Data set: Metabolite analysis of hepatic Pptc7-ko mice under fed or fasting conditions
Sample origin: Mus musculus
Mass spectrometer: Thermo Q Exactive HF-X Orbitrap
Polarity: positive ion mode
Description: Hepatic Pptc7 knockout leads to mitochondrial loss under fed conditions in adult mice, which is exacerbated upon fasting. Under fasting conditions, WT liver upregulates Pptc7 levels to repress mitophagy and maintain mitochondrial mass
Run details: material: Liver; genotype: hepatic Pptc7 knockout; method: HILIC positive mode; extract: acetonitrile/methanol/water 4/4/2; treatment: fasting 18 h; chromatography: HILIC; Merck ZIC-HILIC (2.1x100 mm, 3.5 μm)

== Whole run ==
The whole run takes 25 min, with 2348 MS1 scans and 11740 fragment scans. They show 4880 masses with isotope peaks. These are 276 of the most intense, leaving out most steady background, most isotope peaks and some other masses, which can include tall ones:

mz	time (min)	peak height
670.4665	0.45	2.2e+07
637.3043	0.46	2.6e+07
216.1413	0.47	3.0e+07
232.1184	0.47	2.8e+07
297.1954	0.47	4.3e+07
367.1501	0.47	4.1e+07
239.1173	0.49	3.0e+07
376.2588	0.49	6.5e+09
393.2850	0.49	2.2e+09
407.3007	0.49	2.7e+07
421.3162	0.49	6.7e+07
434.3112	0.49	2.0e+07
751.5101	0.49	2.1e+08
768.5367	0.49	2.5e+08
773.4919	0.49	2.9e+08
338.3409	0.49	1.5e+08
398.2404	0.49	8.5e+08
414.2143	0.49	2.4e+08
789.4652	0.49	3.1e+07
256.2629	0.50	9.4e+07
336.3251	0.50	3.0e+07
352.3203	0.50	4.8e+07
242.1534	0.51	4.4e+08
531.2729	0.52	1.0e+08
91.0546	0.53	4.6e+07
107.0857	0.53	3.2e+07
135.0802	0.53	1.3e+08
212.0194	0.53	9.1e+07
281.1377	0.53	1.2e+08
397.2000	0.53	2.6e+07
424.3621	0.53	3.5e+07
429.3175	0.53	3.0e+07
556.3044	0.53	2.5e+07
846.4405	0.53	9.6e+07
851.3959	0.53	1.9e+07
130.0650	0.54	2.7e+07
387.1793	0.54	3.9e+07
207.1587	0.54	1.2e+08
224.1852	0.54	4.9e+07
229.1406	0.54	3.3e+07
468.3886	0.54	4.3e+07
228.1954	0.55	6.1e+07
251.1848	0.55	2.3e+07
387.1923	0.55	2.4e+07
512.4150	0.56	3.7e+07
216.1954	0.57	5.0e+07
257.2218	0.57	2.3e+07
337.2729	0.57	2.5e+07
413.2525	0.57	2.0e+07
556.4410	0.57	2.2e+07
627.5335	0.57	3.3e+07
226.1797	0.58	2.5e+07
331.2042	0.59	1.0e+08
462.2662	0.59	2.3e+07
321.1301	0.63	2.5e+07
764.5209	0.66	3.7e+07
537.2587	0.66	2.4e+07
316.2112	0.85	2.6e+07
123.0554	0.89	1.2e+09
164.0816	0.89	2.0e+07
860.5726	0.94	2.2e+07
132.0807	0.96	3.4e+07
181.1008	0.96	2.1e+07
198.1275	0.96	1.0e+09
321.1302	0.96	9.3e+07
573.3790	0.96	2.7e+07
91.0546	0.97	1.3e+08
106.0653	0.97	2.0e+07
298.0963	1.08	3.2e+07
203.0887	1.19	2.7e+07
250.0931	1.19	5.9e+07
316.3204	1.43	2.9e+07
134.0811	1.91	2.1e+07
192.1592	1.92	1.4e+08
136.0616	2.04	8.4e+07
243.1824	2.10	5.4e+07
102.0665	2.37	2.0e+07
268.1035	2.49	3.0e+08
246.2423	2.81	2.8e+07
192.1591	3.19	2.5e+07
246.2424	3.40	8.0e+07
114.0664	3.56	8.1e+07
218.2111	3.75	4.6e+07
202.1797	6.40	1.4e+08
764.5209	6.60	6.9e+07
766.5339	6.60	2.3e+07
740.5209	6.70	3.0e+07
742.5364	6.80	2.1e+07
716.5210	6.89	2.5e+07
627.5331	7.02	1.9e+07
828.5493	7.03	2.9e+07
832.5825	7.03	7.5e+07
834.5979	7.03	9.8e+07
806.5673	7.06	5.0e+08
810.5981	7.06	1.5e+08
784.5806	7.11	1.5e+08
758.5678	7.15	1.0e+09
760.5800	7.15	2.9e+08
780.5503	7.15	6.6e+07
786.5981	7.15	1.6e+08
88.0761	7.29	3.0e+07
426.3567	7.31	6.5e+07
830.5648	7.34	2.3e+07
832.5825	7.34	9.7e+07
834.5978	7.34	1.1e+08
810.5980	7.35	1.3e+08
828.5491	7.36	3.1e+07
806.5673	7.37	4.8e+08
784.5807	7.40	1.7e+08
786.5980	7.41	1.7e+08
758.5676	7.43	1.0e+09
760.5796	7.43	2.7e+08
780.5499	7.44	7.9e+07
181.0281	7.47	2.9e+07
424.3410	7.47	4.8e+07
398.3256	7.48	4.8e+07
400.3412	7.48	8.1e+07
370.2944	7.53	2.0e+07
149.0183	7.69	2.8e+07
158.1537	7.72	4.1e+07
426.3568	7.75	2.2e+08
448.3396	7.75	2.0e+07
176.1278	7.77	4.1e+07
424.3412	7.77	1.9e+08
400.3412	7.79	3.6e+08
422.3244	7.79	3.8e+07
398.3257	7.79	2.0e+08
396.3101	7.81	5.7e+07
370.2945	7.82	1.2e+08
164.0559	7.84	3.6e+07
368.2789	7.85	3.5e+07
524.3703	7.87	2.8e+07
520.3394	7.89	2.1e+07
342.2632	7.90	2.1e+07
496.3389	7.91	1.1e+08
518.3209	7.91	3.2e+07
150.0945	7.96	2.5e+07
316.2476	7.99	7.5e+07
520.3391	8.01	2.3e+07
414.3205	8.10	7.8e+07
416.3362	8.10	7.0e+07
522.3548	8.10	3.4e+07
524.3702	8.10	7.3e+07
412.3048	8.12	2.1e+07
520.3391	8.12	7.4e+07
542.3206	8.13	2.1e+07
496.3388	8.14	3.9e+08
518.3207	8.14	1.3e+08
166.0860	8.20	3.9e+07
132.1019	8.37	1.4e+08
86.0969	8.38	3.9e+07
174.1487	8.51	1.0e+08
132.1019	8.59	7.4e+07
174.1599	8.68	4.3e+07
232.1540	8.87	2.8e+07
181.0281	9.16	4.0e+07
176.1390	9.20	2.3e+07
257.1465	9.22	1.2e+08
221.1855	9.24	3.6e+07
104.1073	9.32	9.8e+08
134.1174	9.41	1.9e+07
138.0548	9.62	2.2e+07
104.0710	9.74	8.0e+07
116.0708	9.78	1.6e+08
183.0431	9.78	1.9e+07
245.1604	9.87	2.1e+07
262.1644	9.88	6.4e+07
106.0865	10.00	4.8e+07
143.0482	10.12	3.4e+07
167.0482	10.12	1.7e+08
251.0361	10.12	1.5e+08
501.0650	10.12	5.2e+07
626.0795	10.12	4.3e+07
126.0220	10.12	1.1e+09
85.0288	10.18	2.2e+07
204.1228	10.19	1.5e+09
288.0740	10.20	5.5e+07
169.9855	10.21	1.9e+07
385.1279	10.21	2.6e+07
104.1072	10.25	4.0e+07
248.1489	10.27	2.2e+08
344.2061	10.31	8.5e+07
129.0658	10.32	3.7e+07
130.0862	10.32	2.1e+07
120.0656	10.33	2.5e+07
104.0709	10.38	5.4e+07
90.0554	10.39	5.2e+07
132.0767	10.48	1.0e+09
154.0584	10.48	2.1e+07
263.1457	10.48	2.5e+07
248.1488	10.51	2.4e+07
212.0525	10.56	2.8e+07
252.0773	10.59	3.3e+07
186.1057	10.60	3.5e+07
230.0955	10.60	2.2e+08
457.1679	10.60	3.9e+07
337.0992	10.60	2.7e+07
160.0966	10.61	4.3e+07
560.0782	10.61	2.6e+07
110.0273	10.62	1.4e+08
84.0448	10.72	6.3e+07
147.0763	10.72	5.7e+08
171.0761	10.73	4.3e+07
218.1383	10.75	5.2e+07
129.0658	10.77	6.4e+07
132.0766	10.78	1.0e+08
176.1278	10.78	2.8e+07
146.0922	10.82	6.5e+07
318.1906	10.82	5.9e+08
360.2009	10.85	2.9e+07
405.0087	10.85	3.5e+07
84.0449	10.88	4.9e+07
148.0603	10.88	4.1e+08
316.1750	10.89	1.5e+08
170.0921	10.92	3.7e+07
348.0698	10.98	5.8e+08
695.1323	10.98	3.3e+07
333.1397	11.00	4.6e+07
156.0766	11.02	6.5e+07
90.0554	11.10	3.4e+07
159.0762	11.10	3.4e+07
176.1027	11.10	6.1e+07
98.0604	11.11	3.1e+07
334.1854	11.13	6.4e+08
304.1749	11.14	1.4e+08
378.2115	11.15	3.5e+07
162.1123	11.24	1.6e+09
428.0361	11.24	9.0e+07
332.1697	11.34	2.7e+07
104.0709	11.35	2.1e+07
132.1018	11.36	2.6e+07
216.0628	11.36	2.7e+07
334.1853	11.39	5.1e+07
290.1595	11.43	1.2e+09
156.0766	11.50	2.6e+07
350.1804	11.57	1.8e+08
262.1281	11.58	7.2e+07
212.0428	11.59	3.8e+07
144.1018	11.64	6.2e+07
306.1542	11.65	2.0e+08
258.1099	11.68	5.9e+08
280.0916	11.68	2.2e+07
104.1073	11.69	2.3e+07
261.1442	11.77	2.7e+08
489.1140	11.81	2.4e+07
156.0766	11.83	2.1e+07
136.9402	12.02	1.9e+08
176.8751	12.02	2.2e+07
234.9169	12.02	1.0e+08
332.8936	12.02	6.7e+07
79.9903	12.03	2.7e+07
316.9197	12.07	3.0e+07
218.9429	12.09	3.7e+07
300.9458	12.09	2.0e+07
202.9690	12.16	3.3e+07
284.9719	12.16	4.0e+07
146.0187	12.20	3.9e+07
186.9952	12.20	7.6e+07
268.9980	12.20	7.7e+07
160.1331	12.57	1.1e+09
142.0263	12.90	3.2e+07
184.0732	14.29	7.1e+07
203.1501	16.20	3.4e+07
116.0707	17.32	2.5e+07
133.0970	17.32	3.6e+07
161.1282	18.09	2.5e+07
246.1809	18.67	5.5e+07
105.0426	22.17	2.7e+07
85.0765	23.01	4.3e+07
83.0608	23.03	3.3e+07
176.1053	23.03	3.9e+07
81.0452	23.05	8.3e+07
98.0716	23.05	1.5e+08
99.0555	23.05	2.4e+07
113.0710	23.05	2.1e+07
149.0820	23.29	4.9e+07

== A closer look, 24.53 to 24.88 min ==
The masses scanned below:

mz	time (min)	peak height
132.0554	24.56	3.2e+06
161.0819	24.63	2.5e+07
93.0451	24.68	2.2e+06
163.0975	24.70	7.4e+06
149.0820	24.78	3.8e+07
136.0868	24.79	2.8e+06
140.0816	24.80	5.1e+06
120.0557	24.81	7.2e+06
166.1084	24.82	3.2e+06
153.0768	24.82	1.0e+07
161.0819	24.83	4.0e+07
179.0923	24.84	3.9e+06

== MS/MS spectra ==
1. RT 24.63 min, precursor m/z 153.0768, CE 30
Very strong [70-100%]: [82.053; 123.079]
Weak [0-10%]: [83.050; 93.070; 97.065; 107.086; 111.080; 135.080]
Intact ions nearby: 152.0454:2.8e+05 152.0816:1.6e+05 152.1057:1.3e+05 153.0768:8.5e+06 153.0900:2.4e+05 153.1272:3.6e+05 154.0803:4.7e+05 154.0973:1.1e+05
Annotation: Ion C6H9N4O+, likely [M+H]+ of C6H8N4O; structure open.
Chance of each structure for C6H8N4O [M+H]+:
- 0.08 2-methyl-5-(nitrosomethyl)pyrimidin-4-amine, Cc1ncc(CN=O)c(N)n1
- 0.04 N-(2,6-dimethylpyrimidin-4-yl)nitrous amide, Cc1cc(NN=O)nc(C)n1
- 0.88 none of these

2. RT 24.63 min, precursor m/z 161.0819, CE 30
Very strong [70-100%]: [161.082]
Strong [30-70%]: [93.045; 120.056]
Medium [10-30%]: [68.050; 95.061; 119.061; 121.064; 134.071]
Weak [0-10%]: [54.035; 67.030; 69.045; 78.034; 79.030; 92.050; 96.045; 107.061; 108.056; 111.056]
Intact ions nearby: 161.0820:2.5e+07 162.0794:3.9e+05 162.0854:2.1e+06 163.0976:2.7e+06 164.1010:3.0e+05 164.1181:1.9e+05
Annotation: The ion is C8H9N4+.
Peaks:
- 54.035 = C3H4N+
- 67.030 = C3H3N2+ (loss of C5H6N2)
- 68.050 = C4H6N+ (loss of C4H3N3)
- 69.045 = C3H5N2+ (loss of C5H4N2)
- 78.034 = C5H4N+ (loss of C3H5N3)
- 79.030 = C4H3N2+ (loss of C4H6N2)
- 92.050 = C6H6N+ (loss of C2H3N3)
- 93.045 = C5H5N2+ (loss of C3H4N2)
- 95.061 = C5H7N2+ (loss of C3H2N2)
- 107.061 = C6H7N2+ (loss of C2H2N2)
- 108.056 = C5H6N3+ (loss of C3H3N)
- 119.061 = C7H7N2+ (loss of CH2N2)
- 120.056 = C6H6N3+ (loss of C2H3N)
- 121.064 = C6H7N3+•
- 134.071 = C7H8N3+ (loss of HCN)
- 161.082 = precursor

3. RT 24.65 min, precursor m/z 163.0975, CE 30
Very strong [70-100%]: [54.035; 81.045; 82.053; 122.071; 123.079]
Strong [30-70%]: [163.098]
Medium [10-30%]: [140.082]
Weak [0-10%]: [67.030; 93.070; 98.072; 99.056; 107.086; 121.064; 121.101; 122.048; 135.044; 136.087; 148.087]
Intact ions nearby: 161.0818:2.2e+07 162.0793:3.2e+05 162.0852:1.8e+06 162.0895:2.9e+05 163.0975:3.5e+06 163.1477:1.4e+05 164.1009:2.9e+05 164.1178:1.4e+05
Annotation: The ion is C8H11N4+.
Peaks:
- 54.035 = C3H4N+
- 81.045 = C4H5N2+ (loss of C4H6N2)
- 122.071 = C6H8N3+ (loss of C2H3N)
- 123.079 = C6H9N3+•
- 163.098 = precursor

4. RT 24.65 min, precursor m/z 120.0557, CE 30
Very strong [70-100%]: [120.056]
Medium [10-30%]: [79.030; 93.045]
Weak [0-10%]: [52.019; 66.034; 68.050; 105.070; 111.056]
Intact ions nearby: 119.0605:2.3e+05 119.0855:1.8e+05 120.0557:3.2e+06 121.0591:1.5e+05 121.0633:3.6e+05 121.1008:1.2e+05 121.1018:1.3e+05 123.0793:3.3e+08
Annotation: The ion is C6H6N3+.
Peaks:
- 52.019 = C3H2N+ (loss of C3H4N2)
- 66.034 = C4H4N+ (loss of C2H2N2)
- 79.030 = C4H3N2+ (loss of C2H3N)
- 93.045 = C5H5N2+ (loss of HCN)
- 120.056 = precursor

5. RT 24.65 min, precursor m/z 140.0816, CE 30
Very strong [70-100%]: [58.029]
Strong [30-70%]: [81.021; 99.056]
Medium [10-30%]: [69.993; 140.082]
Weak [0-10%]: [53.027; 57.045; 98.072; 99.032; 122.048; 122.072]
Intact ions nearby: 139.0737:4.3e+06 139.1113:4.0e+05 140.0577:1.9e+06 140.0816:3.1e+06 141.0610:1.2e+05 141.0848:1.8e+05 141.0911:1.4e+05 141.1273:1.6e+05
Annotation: The ion is C6H10N3O+.
Peaks:
- 57.045 = C2H5N2+ (loss of C4H5NO)
- 58.029 = C2H4NO+ (loss of C4H6N2)
- 81.021 = C4H3NO+•
- 99.056 = C4H7N2O+ (loss of C2H3N)
- 140.082 = precursor

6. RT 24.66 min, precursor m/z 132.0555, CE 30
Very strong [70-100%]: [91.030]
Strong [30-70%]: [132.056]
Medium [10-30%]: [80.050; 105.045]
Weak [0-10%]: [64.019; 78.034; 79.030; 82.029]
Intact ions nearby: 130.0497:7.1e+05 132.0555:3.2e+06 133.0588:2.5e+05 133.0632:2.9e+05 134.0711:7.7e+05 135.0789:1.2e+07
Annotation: The ion is C7H6N3+.
Peaks:
- 64.019 = C4H2N+ (loss of C3H4N2)
- 91.030 = C5H3N2+ (loss of C2H3N)
- 105.045 = C6H5N2+ (loss of HCN)
- 132.056 = precursor

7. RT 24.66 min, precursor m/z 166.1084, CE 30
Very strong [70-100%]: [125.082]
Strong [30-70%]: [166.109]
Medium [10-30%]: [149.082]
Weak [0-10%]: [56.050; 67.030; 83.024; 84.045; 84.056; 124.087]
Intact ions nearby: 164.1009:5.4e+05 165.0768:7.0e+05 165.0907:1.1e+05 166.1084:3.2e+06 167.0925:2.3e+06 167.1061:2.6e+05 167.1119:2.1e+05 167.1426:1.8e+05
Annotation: The ion is C7H12N5+.
Peaks:
- 125.082 = C5H9N4+ (loss of C2H3N)
- 149.082 = C7H9N4+ (loss of NH3)
- 166.109 = precursor

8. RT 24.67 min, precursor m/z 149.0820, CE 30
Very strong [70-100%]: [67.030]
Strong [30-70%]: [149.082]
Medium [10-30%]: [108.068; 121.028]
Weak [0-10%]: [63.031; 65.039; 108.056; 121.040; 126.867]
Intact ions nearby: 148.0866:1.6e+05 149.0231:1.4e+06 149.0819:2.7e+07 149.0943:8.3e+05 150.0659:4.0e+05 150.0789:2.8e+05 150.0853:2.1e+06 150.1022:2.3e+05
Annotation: The ion is C7H9N4+.
Chance of each structure for C7H8N4 [M+H]+:
- 0.40 (2,6-dimethylpyrimidin-4-yl)cyanamide, Cc1cc(NC#N)nc(C)n1
- 0.08 5,7-dimethyl-[1,2,4]triazolo[1,5-a]pyrimidine, Cc1cc(C)n2ncnc2n1
- 0.06 (4,6-Dimethylpyrimidin-2-yl)cyanamide, Cc1cc(C)nc(NC#N)n1
- 0.46 none of these
Peaks:
- 65.039 = C5H5+ (loss of C2H4N4)
- 67.030 = C3H3N2+ (loss of C4H6N2)
- 108.056 = C5H6N3+ (loss of C2H3N)
- 108.068 = C6H8N2+•
- 149.082 = precursor

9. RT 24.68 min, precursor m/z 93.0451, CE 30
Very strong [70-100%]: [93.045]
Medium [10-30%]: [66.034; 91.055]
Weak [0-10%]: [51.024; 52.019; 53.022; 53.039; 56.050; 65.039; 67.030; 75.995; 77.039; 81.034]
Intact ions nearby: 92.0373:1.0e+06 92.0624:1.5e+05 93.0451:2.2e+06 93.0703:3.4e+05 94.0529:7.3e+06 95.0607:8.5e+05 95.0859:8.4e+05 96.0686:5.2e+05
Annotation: The ion is C5H5N2+.
Peaks:
- 52.019 = C3H2N+ (loss of C2H3N)
- 53.039 = C4H5+ (loss of CN2)
- 66.034 = C4H4N+ (loss of HCN)
- 67.030 = C3H3N2+ (loss of C2H2)
- 93.045 = precursor

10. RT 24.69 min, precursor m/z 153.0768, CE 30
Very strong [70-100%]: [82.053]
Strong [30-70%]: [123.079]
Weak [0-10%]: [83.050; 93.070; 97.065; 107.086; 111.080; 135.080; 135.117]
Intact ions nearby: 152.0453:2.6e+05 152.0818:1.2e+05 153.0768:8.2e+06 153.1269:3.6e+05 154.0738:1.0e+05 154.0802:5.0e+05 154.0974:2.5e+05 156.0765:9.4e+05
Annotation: Ion C6H9N4O+, likely [M+H]+ of C6H8N4O; structure open.
Chance of each structure for C6H8N4O [M+H]+:
- 0.08 2-methyl-5-(nitrosomethyl)pyrimidin-4-amine, Cc1ncc(CN=O)c(N)n1
- 0.04 N-(2,6-dimethylpyrimidin-4-yl)nitrous amide, Cc1cc(NN=O)nc(C)n1
- 0.88 none of these

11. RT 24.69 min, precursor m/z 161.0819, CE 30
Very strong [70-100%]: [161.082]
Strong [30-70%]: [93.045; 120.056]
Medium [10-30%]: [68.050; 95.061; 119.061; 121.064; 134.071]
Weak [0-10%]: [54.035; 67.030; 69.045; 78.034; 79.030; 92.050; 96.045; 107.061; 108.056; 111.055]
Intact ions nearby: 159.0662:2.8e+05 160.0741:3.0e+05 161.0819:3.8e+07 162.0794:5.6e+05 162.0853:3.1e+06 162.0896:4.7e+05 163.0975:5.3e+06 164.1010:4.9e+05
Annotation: The ion is C8H9N4+.
Peaks:
- 54.035 = C3H4N+
- 67.030 = C3H3N2+ (loss of C5H6N2)
- 68.050 = C4H6N+ (loss of C4H3N3)
- 69.045 = C3H5N2+ (loss of C5H4N2)
- 78.034 = C5H4N+ (loss of C3H5N3)
- 79.030 = C4H3N2+ (loss of C4H6N2)
- 92.050 = C6H6N+ (loss of C2H3N3)
- 93.045 = C5H5N2+ (loss of C3H4N2)
- 95.061 = C5H7N2+ (loss of C3H2N2)
- 107.061 = C6H7N2+ (loss of C2H2N2)
- 108.056 = C5H6N3+ (loss of C3H3N)
- 119.061 = C7H7N2+ (loss of CH2N2)
- 120.056 = C6H6N3+ (loss of C2H3N)
- 121.064 = C6H7N3+•
- 134.071 = C7H8N3+ (loss of HCN)
- 161.082 = precursor

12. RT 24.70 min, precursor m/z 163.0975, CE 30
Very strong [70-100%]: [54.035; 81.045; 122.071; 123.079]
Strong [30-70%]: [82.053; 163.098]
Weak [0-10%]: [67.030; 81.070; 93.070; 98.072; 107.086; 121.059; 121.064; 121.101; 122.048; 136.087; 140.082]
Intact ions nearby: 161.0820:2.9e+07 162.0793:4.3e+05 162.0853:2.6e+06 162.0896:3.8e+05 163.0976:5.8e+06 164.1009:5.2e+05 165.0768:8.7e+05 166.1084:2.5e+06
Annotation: The ion is C8H11N4+.
Peaks:
- 54.035 = C3H4N+
- 81.045 = C4H5N2+ (loss of C4H6N2)
- 122.071 = C6H8N3+ (loss of C2H3N)
- 123.079 = C6H9N3+•
- 163.098 = precursor

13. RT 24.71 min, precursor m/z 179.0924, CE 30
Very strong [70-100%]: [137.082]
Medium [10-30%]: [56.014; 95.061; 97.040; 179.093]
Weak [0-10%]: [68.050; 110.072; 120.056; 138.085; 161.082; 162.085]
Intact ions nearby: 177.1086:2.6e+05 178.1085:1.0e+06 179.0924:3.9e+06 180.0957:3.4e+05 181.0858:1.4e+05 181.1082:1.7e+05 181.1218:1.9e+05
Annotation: The ion is C8H11N4O+.
Peaks:
- 56.014 = C2H2NO+
- 95.061 = C5H7N2+ (loss of C3H4N2O)
- 97.040 = C4H5N2O+ (loss of C4H6N2)
- 137.082 = C6H9N4+ (loss of C2H2O)
- 161.082 = C8H9N4+ (loss of H2O)
- 179.093 = precursor

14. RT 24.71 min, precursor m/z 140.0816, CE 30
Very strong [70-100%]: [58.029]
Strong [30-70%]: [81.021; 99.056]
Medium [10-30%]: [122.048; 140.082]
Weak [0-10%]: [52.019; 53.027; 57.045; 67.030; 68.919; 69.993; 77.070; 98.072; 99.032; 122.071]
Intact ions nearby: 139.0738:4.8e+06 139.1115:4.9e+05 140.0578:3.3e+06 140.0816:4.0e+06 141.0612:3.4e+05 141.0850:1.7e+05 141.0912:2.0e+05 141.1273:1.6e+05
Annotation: The ion is C6H10N3O+.
Peaks:
- 58.029 = C2H4NO+ (loss of C4H6N2)
- 81.021 = C4H3NO+•
- 98.072 = C4H8N3+ (loss of C2H2O)
- 99.056 = C4H7N2O+ (loss of C2H3N)
- 122.048 = C6H6N2O+•
- 140.082 = precursor

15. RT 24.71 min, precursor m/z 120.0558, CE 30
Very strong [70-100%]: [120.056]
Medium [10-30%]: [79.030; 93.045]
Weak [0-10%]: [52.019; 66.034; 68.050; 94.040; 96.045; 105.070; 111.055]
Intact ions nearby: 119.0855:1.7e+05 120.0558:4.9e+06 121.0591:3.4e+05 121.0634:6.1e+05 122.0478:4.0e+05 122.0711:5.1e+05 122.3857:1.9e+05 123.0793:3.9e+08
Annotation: The ion is C6H6N3+.
Peaks:
- 52.019 = C3H2N+ (loss of C3H4N2)
- 66.034 = C4H4N+ (loss of C2H2N2)
- 79.030 = C4H3N2+ (loss of C2H3N)
- 93.045 = C5H5N2+ (loss of HCN)
- 120.056 = precursor

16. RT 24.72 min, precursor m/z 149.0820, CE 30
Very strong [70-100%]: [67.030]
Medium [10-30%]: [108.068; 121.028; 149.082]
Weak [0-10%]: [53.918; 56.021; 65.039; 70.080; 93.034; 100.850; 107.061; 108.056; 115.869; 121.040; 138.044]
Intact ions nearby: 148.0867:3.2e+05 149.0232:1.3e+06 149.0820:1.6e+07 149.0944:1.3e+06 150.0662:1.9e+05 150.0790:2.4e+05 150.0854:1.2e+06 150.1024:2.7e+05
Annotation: The ion is C7H9N4+.
Chance of each structure for C7H8N4 [M+H]+:
- 0.40 (2,6-dimethylpyrimidin-4-yl)cyanamide, Cc1cc(NC#N)nc(C)n1
- 0.08 5,7-dimethyl-[1,2,4]triazolo[1,5-a]pyrimidine, Cc1cc(C)n2ncnc2n1
- 0.06 (4,6-Dimethylpyrimidin-2-yl)cyanamide, Cc1cc(C)nc(NC#N)n1
- 0.46 none of these
Peaks:
- 65.039 = C5H5+ (loss of C2H4N4)
- 67.030 = C3H3N2+ (loss of C4H6N2)
- 108.056 = C5H6N3+ (loss of C2H3N)
- 108.068 = C6H8N2+•
- 149.082 = precursor

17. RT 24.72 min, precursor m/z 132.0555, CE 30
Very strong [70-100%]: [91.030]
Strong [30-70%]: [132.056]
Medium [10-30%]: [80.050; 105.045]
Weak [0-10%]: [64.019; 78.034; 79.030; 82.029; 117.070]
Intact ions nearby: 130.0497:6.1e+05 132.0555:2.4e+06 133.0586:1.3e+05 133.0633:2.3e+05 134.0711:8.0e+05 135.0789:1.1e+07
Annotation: The ion is C7H6N3+.
Peaks:
- 64.019 = C4H2N+ (loss of C3H4N2)
- 91.030 = C5H3N2+ (loss of C2H3N)
- 105.045 = C6H5N2+ (loss of HCN)
- 132.056 = precursor

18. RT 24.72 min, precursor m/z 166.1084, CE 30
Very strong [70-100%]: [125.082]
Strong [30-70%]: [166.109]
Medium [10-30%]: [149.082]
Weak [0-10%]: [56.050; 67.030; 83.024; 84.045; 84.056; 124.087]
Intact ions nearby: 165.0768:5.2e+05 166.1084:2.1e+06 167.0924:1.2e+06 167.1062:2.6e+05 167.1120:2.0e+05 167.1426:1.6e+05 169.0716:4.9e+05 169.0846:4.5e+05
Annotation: The ion is C7H12N5+.
Peaks:
- 125.082 = C5H9N4+ (loss of C2H3N)
- 149.082 = C7H9N4+ (loss of NH3)
- 166.109 = precursor

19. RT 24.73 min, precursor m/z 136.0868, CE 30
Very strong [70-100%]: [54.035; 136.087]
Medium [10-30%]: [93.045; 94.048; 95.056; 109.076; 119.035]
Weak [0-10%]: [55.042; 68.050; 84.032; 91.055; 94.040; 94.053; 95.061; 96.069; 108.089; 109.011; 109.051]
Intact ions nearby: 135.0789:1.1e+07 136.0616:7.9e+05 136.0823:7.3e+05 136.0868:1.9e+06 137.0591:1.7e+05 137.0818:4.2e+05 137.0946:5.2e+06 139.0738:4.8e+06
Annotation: The ion is C7H10N3+.
Chance of each structure for C7H9N3 [M+H]+:
- 0.11 3-(2-Methyl-1H-imidazol-1-yl)propanenitrile, Cc1nccn1CCC#N
- 0.89 none of these
Peaks:
- 54.035 = C3H4N+ (loss of C4H6N2)
- 93.045 = C5H5N2+ (loss of C2H5N)
- 94.040 = C4H4N3+ (loss of C3H6)
- 95.061 = C5H7N2+ (loss of C2H3N)
- 109.076 = C6H9N2+ (loss of HCN)
- 136.087 = precursor

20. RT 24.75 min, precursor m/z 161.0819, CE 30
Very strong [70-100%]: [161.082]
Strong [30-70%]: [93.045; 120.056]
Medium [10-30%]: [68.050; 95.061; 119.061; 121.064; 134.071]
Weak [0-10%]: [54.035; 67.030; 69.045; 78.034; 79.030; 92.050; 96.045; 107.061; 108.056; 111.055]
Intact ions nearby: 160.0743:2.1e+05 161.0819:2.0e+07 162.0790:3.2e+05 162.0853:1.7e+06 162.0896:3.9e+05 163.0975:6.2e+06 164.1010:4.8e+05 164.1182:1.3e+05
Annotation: The ion is C8H9N4+.
Peaks:
- 54.035 = C3H4N+
- 67.030 = C3H3N2+ (loss of C5H6N2)
- 68.050 = C4H6N+ (loss of C4H3N3)
- 69.045 = C3H5N2+ (loss of C5H4N2)
- 78.034 = C5H4N+ (loss of C3H5N3)
- 79.030 = C4H3N2+ (loss of C4H6N2)
- 92.050 = C6H6N+ (loss of C2H3N3)
- 93.045 = C5H5N2+ (loss of C3H4N2)
- 95.061 = C5H7N2+ (loss of C3H2N2)
- 107.061 = C6H7N2+ (loss of C2H2N2)
- 108.056 = C5H6N3+ (loss of C3H3N)
- 119.061 = C7H7N2+ (loss of CH2N2)
- 120.056 = C6H6N3+ (loss of C2H3N)
- 121.064 = C6H7N3+•
- 134.071 = C7H8N3+ (loss of HCN)
- 161.082 = precursor

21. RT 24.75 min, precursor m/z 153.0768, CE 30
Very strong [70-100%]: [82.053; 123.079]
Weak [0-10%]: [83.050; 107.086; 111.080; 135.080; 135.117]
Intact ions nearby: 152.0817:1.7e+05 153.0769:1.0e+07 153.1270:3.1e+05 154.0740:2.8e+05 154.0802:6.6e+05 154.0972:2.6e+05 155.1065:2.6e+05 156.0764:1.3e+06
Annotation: Ion C6H9N4O+, likely [M+H]+ of C6H8N4O; structure open.
Chance of each structure for C6H8N4O [M+H]+:
- 0.08 2-methyl-5-(nitrosomethyl)pyrimidin-4-amine, Cc1ncc(CN=O)c(N)n1
- 0.04 N-(2,6-dimethylpyrimidin-4-yl)nitrous amide, Cc1cc(NN=O)nc(C)n1
- 0.88 none of these

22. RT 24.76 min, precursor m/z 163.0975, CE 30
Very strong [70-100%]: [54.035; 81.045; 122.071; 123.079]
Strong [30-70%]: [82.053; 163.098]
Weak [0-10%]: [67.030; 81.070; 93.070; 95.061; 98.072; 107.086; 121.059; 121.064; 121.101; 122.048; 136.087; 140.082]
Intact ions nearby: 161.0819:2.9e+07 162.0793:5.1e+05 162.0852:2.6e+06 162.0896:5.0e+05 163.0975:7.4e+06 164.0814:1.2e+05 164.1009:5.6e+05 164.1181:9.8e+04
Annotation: The ion is C8H11N4+.
Peaks:
- 54.035 = C3H4N+
- 81.045 = C4H5N2+ (loss of C4H6N2)
- 122.071 = C6H8N3+ (loss of C2H3N)
- 123.079 = C6H9N3+•
- 163.098 = precursor

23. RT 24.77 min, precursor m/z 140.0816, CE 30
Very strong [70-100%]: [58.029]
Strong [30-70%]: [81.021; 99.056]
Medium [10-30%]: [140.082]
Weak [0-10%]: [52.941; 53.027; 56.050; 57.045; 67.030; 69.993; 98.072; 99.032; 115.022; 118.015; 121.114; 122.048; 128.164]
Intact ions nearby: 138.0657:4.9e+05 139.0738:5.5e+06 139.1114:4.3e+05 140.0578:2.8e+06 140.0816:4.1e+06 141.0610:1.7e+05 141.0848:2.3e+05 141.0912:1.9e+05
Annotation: The ion is C6H10N3O+.
Peaks:
- 57.045 = C2H5N2+ (loss of C4H5NO)
- 58.029 = C2H4NO+ (loss of C4H6N2)
- 81.021 = C4H3NO+•
- 99.056 = C4H7N2O+ (loss of C2H3N)
- 140.082 = precursor

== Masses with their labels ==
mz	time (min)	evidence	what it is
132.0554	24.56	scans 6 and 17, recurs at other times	C7H6N3+ (perhaps background, or a peak's tail)
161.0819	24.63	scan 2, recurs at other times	C8H9N4+ (perhaps background, or a peak's tail)
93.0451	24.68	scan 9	C5H5N2+
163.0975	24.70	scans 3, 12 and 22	C8H11N4+
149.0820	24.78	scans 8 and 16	C7H9N4+
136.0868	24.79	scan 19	C7H10N3+
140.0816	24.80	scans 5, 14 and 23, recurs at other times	C6H10N3O+ (perhaps background, or a peak's tail)
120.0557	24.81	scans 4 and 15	C6H6N3+
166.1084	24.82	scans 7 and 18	C7H12N5+
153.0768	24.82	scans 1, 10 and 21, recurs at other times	probably C6H8N4O [M+H]+ (perhaps background, or a peak's tail)
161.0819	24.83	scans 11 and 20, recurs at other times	C8H9N4+ (perhaps background, or a peak's tail)
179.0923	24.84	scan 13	C8H11N4O+